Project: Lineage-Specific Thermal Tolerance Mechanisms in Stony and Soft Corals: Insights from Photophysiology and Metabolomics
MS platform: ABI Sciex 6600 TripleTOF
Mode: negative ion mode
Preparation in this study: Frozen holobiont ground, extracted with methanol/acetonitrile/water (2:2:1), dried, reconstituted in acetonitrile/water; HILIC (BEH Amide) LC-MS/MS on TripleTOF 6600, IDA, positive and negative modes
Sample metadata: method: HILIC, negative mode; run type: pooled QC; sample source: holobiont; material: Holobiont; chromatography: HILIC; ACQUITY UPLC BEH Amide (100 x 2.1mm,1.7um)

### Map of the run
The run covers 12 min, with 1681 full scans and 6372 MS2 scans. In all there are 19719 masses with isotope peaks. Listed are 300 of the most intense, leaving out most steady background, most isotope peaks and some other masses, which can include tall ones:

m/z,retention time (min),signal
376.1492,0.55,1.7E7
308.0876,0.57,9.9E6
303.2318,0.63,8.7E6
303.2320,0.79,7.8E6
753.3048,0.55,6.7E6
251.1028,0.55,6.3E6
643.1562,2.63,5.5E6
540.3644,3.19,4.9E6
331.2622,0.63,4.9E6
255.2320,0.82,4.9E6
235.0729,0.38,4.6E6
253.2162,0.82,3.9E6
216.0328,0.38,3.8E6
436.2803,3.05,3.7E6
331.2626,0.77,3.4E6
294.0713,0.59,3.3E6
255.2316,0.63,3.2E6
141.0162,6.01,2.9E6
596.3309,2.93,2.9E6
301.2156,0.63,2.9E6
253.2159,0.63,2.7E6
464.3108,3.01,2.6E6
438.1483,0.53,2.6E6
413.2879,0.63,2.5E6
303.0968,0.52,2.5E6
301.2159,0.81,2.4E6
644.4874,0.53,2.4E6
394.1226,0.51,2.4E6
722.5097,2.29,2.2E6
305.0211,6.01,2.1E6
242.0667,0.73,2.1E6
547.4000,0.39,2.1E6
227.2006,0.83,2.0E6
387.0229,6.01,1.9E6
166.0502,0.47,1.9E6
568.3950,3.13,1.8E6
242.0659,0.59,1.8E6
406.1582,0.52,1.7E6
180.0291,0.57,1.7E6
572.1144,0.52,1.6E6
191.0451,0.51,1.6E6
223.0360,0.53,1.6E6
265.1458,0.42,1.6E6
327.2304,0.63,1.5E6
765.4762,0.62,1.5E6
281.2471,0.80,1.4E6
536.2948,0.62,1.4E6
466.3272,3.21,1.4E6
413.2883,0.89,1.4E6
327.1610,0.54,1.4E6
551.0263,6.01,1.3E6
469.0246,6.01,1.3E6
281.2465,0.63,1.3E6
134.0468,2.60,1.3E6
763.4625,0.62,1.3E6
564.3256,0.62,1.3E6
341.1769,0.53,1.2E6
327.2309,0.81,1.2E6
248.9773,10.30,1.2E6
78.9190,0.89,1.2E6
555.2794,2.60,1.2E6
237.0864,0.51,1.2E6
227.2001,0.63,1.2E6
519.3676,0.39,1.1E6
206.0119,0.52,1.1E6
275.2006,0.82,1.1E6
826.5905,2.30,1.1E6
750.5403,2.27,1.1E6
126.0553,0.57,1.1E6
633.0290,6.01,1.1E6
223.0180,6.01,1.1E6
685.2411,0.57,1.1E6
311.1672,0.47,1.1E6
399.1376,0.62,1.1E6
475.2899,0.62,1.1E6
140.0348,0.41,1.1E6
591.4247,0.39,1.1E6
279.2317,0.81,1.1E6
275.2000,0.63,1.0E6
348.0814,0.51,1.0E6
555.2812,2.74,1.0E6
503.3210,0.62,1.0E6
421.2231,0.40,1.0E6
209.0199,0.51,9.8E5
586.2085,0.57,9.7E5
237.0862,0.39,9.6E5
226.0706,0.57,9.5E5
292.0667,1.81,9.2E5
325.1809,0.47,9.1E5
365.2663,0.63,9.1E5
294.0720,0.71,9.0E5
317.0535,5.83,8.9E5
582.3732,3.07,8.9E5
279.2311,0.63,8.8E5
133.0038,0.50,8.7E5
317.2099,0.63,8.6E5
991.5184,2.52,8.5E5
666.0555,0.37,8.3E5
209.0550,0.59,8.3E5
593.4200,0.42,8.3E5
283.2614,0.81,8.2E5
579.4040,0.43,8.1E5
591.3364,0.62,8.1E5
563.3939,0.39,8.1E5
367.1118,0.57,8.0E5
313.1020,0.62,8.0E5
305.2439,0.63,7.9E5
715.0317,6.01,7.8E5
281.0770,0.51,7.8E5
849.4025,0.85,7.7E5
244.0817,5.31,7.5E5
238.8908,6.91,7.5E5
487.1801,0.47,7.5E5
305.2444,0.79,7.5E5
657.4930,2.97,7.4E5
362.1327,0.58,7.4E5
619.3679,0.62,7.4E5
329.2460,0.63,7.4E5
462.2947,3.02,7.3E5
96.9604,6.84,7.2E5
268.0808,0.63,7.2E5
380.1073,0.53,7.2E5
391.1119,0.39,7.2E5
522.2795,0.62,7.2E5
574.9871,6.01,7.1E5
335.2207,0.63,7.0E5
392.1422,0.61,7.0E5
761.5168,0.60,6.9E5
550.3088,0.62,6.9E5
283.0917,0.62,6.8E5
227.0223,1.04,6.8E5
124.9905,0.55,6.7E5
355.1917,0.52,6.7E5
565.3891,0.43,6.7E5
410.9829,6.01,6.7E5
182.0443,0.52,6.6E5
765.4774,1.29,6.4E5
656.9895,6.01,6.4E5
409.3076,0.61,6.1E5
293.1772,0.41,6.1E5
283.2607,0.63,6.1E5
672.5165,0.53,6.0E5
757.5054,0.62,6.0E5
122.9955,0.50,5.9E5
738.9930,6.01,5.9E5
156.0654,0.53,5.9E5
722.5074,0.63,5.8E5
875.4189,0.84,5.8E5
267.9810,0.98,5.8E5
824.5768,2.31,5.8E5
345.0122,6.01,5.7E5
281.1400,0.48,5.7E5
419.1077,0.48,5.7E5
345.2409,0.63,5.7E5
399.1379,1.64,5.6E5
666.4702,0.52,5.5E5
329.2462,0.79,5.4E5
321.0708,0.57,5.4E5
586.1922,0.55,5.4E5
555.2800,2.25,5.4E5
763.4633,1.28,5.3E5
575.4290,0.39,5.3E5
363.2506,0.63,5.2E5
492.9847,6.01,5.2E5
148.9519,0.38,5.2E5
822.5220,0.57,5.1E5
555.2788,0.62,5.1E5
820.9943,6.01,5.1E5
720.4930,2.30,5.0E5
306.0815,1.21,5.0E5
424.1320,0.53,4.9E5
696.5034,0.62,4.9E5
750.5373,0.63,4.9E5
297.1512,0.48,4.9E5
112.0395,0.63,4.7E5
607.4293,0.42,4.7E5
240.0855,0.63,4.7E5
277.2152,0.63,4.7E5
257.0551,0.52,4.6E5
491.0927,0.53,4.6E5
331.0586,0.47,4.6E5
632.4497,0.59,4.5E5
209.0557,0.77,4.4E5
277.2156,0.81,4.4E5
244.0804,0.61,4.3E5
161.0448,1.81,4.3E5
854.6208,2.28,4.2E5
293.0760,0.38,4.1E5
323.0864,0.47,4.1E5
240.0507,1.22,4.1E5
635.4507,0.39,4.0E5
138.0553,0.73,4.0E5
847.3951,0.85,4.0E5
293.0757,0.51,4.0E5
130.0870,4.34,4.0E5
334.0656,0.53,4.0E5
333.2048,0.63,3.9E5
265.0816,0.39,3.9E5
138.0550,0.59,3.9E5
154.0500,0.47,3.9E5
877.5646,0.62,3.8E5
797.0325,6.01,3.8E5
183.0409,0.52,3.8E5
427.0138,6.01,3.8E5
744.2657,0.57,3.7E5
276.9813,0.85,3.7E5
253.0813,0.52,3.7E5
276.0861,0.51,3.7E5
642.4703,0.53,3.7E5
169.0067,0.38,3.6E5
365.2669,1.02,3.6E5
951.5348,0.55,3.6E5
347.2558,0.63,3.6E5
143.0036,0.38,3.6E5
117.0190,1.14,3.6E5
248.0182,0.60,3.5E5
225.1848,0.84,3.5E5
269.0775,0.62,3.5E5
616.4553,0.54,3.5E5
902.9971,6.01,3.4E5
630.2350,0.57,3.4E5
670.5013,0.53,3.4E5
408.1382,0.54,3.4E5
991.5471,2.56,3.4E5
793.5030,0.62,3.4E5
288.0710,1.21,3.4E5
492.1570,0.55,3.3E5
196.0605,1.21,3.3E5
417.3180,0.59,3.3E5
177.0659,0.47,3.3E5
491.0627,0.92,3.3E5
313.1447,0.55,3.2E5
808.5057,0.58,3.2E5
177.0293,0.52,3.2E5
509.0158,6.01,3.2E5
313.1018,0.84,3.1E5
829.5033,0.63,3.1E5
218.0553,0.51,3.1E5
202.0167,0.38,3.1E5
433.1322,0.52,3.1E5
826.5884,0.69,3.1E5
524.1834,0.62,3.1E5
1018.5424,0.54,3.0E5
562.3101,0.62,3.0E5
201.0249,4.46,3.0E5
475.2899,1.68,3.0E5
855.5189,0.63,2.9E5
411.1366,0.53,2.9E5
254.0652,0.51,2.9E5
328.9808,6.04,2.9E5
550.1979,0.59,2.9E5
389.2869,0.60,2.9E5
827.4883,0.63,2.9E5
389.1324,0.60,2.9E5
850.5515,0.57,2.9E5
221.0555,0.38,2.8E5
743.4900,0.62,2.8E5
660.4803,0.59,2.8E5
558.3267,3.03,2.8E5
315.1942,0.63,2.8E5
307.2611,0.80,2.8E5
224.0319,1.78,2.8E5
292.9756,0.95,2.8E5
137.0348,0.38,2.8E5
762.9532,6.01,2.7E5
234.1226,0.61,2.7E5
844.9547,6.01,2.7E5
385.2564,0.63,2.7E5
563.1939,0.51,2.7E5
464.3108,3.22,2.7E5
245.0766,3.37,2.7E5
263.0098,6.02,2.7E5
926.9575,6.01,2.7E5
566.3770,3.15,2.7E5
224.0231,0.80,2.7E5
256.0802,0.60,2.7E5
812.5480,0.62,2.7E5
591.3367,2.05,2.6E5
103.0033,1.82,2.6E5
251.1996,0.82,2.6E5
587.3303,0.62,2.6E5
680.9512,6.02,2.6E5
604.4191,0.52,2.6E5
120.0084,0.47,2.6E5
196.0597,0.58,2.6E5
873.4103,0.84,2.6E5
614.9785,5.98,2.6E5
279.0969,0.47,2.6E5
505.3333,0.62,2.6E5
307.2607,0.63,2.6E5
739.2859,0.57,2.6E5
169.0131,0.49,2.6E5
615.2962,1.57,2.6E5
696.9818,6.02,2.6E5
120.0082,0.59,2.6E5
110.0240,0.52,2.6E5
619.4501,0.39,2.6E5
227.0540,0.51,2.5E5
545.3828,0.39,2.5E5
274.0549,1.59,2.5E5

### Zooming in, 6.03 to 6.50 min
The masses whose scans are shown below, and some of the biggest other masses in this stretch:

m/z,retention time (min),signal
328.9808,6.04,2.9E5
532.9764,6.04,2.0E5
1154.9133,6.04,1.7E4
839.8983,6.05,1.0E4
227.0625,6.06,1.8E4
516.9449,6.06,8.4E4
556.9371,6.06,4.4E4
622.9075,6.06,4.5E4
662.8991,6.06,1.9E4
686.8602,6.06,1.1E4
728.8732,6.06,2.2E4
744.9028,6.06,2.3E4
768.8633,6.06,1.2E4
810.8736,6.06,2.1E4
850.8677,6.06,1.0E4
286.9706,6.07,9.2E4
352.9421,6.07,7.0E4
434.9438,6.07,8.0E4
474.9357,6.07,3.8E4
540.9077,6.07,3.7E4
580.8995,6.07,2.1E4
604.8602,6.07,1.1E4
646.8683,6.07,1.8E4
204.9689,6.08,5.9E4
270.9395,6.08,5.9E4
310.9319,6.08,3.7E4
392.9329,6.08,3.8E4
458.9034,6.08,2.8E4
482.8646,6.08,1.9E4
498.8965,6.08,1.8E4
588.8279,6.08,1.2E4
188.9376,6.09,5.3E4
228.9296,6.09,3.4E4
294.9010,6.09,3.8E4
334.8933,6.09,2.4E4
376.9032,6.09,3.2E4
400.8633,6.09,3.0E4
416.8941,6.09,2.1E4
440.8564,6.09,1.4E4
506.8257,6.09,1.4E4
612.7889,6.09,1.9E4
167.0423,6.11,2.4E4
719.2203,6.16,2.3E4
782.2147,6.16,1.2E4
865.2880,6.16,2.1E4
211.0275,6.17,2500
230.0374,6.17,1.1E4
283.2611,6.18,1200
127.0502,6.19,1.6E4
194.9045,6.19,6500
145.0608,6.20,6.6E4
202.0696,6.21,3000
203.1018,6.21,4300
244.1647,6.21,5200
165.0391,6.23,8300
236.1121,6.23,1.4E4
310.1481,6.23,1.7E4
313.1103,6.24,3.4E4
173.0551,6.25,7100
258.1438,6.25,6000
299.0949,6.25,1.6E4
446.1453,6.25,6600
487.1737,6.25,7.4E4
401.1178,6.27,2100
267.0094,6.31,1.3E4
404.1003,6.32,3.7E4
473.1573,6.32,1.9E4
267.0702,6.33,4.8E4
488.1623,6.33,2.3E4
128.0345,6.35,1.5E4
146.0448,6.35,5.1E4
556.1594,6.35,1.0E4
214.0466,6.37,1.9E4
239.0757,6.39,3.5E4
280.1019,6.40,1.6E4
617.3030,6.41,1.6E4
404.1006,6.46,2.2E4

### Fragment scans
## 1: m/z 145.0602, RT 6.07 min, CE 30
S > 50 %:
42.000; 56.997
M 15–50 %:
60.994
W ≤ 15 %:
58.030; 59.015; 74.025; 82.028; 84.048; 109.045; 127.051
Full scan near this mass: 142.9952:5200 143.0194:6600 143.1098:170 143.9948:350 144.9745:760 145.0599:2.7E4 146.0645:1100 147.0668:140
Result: The ion is C5H9N2O3-. Confidence 1.00. Likely class: Carboxylic acids and derivatives.
Peaks:
- 42.000 = CNO- (C4H9NO2 lost)
- 56.997 = C2HO2- (C3H8N2O lost)
- 58.030 = C2H4NO- (C3H5NO2 lost)
- 59.015 = C2H3O2- (C3H6N2O lost)
- 60.994 = CHO3- (C4H8N2 lost)
- 74.025 = C2H4NO2- (C3H5NO lost)
- 82.028 = C4H4NO- (CH5NO2 lost)
- 127.051 = C5H7N2O2- (H2O lost)

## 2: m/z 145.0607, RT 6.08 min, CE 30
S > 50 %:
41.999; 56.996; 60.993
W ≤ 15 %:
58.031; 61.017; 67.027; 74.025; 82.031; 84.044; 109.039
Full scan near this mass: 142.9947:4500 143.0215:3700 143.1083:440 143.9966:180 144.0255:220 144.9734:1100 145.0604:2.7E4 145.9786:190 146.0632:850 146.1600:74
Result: [M-H]- of C5H10N2O3, probably Glutamine, NC(=O)CCC(N)C(=O)O. Confidence 0.79.
Possible structures for C5H10N2O3 [M-H]- (probability):
- Glutamine, NC(=O)CCC(N)C(=O)O (0.79)
- other (0.21)
Peaks:
- 41.999 = CNO- cyanate
- 58.031 = C2H4NO- (C3H5NO2 lost)
- 60.993 = CHO3- (C4H8N2 lost)
- 74.025 = C2H4NO2- glycinate
- 82.031 = C4H4NO- (CH5NO2 lost)
- 84.044 = C4H6NO- (CH3NO2 lost)
- 109.039 = C5H5N2O- (2 H2O lost)

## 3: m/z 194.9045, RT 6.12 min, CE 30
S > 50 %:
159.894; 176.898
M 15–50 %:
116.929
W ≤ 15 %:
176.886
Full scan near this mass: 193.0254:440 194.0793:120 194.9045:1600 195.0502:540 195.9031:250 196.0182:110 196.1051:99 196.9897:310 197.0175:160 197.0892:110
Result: Likely inorganic or metal-containing ion. Confidence 0.80.

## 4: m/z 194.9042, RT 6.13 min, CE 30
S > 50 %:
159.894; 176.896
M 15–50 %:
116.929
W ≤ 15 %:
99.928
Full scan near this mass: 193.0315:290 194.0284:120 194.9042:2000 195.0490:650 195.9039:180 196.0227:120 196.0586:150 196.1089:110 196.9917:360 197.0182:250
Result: Likely inorganic or metal-containing ion. Confidence 0.80.

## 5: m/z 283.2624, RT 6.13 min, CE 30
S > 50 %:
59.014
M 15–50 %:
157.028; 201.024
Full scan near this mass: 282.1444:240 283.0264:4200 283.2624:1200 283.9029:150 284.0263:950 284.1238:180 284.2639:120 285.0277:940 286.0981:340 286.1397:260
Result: Ion C18H35O2-, likely [M-H]- of C18H36O2; structure open. Confidence 0.91.
Possible structures for C18H36O2 [M-H]- (probability):
- Palmityl acetate, CCCCCCCCCCCCCCCCOC(C)=O (0.27)
- other (0.73)
Peaks:
- 59.014 = C2H3O2-

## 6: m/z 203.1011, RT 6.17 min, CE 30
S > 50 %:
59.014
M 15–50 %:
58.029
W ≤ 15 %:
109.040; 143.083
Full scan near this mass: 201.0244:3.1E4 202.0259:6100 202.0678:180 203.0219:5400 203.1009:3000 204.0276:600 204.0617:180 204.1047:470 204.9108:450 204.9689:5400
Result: The ion is C8H15N2O4-. This scan alone may not settle the call. Confidence 0.90. The spectrum may be mixed.
Peaks:
- 58.029 = C2H4NO- (C6H11NO3 lost)
- 59.014 = C2H3O2- (C6H12N2O2 lost)
- 109.040 = C5H5N2O-
- 143.083 = C6H11N2O2- (C2H4O2 lost)

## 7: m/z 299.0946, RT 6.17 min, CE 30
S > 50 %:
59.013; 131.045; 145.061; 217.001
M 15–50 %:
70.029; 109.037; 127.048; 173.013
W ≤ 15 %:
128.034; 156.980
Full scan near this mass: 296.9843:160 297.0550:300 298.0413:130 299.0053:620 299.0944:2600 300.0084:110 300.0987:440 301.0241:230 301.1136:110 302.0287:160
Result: Small ions: 70.029 C3H4NO-, 59.013 C2H3O2-. Formula: undetermined. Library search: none.

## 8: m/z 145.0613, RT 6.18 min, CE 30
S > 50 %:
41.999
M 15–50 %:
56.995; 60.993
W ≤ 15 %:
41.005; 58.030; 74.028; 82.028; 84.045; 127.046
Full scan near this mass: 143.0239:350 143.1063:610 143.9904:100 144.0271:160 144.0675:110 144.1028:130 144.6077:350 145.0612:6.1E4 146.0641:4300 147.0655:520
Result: Tentative: Glutamine (C5H10N2O3, [M-H]-), NC(=O)CCC(N)C(=O)O, or a close isomer.
Peaks:
- 41.999 = CNO- (C4H9NO2 lost)
- 58.030 = C2H4NO- (C3H5NO2 lost)
- 84.045 = C4H6NO- (CH3NO2 lost)

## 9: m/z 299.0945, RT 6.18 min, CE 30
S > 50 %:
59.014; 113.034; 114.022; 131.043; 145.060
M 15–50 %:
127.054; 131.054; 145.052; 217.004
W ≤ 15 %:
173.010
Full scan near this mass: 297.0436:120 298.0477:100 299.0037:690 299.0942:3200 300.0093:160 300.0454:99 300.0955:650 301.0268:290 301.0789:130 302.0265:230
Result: Small ions: 145.060 C5H9N2O3-, 59.014 C2H3O2-. Formula: undetermined. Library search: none.

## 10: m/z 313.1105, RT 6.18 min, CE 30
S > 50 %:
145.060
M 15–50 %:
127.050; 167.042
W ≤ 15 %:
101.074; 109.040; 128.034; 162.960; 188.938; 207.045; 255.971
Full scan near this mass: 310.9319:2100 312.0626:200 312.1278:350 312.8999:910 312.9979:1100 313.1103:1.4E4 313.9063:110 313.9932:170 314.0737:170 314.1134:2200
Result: Comes out with scan 2, and together they fit one molecule, C5H10N2O3, as [M-H]- there and [2M+Na-2H]- here. From this scan alone: Tentative composition C12H17N4O6-. Confidence 0.54.
Peaks:
- 127.050 = C5H7N2O2- (C7H10N2O4 lost)
- 145.060 = C5H9N2O3- (C7H8N2O3 lost)

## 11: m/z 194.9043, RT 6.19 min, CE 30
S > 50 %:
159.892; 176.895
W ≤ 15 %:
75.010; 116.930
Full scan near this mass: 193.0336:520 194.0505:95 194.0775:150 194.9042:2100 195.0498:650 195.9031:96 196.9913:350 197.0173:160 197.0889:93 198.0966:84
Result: Likely inorganic or metal-containing ion. Confidence 0.80.

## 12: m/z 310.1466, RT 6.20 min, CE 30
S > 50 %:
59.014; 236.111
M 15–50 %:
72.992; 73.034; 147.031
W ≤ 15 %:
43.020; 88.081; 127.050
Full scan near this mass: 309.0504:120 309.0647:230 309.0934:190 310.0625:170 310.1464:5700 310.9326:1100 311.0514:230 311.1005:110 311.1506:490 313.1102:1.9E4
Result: Small ions: 72.992 C2HO3-, 59.014 C2H3O2-. Formula: undetermined. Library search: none.

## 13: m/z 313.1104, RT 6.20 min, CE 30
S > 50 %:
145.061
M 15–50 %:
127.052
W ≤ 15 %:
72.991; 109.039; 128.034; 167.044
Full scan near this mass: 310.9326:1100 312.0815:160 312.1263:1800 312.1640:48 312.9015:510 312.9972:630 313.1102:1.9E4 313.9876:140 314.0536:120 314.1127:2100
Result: Appears at about the same time as scan 2, and together they fit one molecule, C5H10N2O3, as [M-H]- there and [2M+Na-2H]- here. Without that clue: Tentative composition C12H17N4O6-. Confidence 0.54.
Peaks:
- 127.052 = C5H7N2O2- (C7H10N2O4 lost)
- 145.061 = C5H9N2O3- (C7H8N2O3 lost)

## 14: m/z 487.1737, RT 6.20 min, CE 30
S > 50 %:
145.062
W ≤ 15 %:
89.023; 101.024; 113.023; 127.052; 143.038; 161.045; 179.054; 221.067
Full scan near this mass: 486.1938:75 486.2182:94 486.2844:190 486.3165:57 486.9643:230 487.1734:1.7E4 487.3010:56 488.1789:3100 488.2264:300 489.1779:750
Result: Ranked ion formulas (unconfirmed): C21H31N2O9S- 0.11. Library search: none.

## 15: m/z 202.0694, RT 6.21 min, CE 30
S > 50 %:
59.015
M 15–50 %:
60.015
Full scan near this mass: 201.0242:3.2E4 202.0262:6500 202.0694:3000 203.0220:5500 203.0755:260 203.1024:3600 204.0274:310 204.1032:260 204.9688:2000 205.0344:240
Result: Ion C8H12NO5-, likely [M-H]- of C8H13NO5; structure open. This scan alone may not settle the call. Confidence 0.73. The spectrum may be mixed.
Peaks:
- 59.015 = C2H3O2- (C6H9NO3 lost)

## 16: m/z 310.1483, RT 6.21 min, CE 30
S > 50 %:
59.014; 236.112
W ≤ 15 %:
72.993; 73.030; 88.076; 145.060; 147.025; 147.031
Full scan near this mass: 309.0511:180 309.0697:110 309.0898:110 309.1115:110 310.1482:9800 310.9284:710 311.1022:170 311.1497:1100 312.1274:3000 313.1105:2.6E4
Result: Ranked ion formulas (unconfirmed): C12H24NO8- 0.68; C16H24NO3S- 0.25. Under C12H24NO8-: fragment formulas: 236.112 C9H18NO6-, 147.031 C5H7O5-, 88.076 C4H10NO-, 73.030 C3H5O2-, 72.993 C2HO3-, 59.014 C2H3O2-. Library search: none.

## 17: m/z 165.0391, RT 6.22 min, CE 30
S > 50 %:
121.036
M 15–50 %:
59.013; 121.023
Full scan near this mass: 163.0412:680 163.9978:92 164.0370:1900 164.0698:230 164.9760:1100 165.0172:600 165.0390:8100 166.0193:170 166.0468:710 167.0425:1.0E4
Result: The ion is C5H9O6-. This scan alone may not settle the call. Much of the strong signal is not assigned to this ion.

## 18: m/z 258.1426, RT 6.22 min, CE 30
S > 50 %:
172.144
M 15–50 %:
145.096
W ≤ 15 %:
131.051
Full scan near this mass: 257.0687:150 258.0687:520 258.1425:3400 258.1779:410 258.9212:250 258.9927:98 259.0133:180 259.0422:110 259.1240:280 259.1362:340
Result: Ion C11H20N3O4-, likely [M-H]- of C11H21N3O4; structure open. Confidence 0.99. Likely class: Carboxylic acids and derivatives.
Possible structures for C11H21N3O4 [M-H]- (probability):
- CC(=O)NC(C)C(=O)NC(CCCCN)C(=O)O (in silico) (0.10)
- other (0.90)
Peaks:
- 131.051 = C9H7O-
- 172.144 = C8H18N3O- (C3H2O3 lost)

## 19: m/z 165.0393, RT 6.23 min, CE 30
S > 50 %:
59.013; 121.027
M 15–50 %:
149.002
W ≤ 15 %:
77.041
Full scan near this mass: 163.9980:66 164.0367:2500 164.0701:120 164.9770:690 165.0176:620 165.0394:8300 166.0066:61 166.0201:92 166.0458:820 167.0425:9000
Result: The ion is C5H9O6-. Confidence 0.98.
Possible structures (probability):
- Xylonic acid, O=C(O)C(O)C(O)C(O)CO as [M-H]- (0.08)
- Xylan,Birch, OC1OC(O)C(O)C(O)C1O as [M-H]- (0.05)
- Glycolaldehyde dimer, OC1COC(O)CO1 as [M+HCOO]- (0.03)
- other (0.84)
Peaks:
- 59.013 = C2H3O2- (C3H6O4 lost)

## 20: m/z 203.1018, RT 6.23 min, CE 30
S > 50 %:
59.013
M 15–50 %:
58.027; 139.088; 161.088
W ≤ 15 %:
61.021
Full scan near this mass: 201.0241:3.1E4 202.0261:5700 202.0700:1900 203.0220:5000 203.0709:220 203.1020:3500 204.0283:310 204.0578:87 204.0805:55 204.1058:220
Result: Tentative composition C8H15N2O4-. Confidence 0.68. The spectrum may be mixed.
Possible structures for C8H16N2O4 [M-H]- (probability):
- N(6)-acetyl-N(6)-hydroxy-lysine, CC(=O)N(O)CCCCC(N)C(=O)O (0.25)
- other (0.75)
Peaks:
- 59.013 = C2H3O2- (C6H12N2O2 lost)
- 139.088 = C7H11N2O- (CH2O2 + H2O lost)

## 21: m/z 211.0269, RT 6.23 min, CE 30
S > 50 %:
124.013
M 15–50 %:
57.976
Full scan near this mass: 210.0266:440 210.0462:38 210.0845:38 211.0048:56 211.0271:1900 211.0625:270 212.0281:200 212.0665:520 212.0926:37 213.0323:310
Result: The ion is C7H7N4O2S-. This scan alone may not settle the call. Much of the strong signal is not assigned to this ion.

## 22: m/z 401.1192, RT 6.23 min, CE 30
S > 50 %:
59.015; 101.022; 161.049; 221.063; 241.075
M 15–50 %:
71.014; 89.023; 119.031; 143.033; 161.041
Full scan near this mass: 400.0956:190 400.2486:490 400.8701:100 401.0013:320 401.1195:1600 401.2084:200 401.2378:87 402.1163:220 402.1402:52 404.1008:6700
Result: Small ions: 89.023 C3H5O3-, 71.014 C3H3O2-, 59.015 C2H3O2-. Possible markers: 89.023 (lactate). Formula: undetermined. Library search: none.

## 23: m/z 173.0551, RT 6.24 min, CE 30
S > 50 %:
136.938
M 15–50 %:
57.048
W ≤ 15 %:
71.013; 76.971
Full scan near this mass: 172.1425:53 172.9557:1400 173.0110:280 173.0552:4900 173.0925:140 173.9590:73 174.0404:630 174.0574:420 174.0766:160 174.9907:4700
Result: Tentative composition C6H9N2O4-. Another ion of the same compound would help confirm this. Much of the strong signal is not assigned to this ion.

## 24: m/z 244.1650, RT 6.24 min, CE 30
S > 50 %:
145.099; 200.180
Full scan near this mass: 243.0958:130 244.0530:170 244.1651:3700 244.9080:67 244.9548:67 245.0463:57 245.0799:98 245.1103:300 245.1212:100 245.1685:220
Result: Ion C11H22N3O3-, likely [M-H]- of C11H23N3O3; structure open. Much of the strong signal is not assigned to this ion.

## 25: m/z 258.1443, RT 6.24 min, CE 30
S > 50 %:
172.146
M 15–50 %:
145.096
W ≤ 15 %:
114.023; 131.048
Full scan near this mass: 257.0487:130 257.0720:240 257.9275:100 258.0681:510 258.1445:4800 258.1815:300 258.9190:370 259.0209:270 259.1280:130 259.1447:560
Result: Ion C11H20N3O4-, likely [M-H]- of C11H21N3O4; structure open. Confidence 0.98. Likely class: Carboxylic acids and derivatives.
Possible structures for C11H21N3O4 [M-H]- (probability):
- CC(=O)NC(C)C(=O)NC(CCCCN)C(=O)O (in silico) (0.10)
- other (0.90)
Peaks:
- 172.146 = C8H18N3O- (C3H2O3 lost)

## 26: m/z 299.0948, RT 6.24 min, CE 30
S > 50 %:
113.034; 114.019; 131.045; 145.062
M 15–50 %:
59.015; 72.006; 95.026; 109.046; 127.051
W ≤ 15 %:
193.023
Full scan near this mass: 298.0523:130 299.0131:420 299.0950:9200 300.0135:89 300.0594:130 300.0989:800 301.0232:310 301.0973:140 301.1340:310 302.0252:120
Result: Small ions: 114.019 C4H4NO3-, 59.015 C2H3O2-. Formula: undetermined. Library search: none.

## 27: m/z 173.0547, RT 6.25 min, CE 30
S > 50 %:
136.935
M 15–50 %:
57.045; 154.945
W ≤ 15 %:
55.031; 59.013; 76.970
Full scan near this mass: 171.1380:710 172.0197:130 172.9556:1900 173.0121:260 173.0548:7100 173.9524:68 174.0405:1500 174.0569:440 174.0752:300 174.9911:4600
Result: Tentative composition C6H9N2O4-. Another ion of the same compound would help confirm this. Much of the strong signal is not assigned to this ion.

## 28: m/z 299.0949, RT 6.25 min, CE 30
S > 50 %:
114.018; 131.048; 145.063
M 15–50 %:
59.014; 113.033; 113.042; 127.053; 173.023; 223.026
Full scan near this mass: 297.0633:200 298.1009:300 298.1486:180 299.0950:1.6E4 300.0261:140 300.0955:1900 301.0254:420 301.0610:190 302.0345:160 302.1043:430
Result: Small ions: 114.018 C4H4NO3-, 59.014 C2H3O2-. Formula: undetermined. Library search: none.

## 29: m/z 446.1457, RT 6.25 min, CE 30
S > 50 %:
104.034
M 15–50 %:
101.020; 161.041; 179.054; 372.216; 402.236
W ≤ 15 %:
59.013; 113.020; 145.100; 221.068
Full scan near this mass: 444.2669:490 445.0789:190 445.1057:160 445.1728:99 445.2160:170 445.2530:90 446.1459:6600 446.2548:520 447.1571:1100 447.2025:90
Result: Small ions: 104.034 C3H6NO3-, 59.013 C2H3O2-. Formula: undetermined. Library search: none.

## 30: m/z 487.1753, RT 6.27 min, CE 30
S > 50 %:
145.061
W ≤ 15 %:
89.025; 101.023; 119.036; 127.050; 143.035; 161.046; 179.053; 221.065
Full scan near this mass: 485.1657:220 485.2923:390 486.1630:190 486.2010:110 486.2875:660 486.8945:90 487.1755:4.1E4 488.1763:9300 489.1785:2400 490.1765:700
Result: Ranked ion formulas (unconfirmed): C21H31N2O9S- 0.20. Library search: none.

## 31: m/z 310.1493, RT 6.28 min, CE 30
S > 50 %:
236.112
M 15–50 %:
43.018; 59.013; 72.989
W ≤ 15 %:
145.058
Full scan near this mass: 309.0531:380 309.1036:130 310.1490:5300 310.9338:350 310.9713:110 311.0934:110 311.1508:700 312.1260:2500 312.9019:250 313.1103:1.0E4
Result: Small ions: 59.013 C2H3O2-, 43.018 C2H3O-. Ranked ion formulas (unconfirmed): C16H24NO3S- 0.10. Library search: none.

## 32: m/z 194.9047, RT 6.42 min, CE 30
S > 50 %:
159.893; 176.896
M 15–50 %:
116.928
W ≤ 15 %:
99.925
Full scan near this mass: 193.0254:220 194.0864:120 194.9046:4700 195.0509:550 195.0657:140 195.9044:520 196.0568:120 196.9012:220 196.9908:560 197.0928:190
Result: Likely inorganic or metal-containing ion. Confidence 0.80.

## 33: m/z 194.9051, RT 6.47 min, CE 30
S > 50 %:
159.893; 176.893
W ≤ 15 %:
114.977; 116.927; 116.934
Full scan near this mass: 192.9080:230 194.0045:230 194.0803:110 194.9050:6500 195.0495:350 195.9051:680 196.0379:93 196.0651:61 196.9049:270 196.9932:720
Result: Likely inorganic or metal-containing ion. Confidence 0.80.

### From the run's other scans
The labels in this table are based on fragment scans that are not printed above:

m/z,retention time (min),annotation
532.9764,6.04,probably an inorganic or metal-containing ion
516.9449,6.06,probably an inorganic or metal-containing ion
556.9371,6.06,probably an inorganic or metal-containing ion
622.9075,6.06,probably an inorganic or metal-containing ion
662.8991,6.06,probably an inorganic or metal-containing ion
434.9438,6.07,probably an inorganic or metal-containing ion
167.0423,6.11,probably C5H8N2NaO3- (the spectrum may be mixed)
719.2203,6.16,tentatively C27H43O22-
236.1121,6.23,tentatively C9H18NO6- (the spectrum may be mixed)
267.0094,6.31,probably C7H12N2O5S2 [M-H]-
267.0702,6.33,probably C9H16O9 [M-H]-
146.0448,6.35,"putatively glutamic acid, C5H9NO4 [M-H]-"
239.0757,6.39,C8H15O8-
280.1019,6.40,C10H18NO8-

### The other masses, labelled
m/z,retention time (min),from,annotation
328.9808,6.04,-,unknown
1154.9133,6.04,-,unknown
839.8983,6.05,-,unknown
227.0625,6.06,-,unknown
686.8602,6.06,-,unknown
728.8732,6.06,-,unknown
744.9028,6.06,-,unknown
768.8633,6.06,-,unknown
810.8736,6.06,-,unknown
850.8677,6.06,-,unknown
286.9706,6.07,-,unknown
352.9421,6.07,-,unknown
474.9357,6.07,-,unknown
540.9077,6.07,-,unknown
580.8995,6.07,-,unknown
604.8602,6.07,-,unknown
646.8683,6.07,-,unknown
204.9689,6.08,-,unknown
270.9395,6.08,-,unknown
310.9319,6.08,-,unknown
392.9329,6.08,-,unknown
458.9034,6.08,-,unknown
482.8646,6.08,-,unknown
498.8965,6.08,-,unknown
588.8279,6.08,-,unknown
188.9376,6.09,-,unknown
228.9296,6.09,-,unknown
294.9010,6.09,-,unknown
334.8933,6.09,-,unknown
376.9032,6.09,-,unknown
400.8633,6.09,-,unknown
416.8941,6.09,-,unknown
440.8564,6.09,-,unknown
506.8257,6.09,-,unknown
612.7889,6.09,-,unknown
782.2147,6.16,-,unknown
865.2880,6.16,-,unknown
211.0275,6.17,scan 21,probably C7H7N4O2S- (the spectrum may be mixed)
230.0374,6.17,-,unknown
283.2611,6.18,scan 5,probably C18H36O2 [M-H]-
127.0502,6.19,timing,probably [M-H-H2O]- of the molecule that gives 145.0608 (likely Glutamine)
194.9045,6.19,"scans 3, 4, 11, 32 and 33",probably an inorganic or metal-containing ion
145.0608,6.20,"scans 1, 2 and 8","likely Glutamine, C5H10N2O3 [M-H]-"
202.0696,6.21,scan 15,probably C8H13NO5 [M-H]- (the spectrum may be mixed)
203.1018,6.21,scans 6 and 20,probably C8H15N2O4- (the spectrum may be mixed)
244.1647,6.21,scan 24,probably C11H23N3O3 [M-H]- (the spectrum may be mixed)
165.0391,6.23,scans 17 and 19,probably C5H9O6- (the spectrum may be mixed)
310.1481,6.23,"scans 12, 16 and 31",unknown
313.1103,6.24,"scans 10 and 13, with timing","tentatively C12H17N4O6-, though it may just be [2M+Na-2H]- of the molecule that gives 145.0608 (likely Glutamine)"
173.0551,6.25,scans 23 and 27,tentatively C6H9N2O4- (the spectrum may be mixed)
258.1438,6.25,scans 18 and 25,probably C11H21N3O4 [M-H]-
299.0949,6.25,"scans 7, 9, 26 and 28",unknown
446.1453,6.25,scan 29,unknown
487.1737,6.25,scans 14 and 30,unknown
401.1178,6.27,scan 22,unknown
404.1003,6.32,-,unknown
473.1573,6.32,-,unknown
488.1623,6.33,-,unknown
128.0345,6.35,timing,probably [M-H-H2O]- of the molecule that gives 146.0448 (putatively glutamic acid)
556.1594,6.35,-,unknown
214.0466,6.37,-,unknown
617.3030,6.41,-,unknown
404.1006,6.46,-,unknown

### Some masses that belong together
- At 6.20 min, 2 masses probably come from one molecule, likely Glutamine (C5H10N2O3): 145.0608 [M-H]- and 127.0502 [M-H-H2O]-.
- At 6.35 min, 2 masses probably come from one molecule, putatively glutamic acid (C5H9NO4): 146.0448 [M-H]- and 128.0345 [M-H-H2O]-.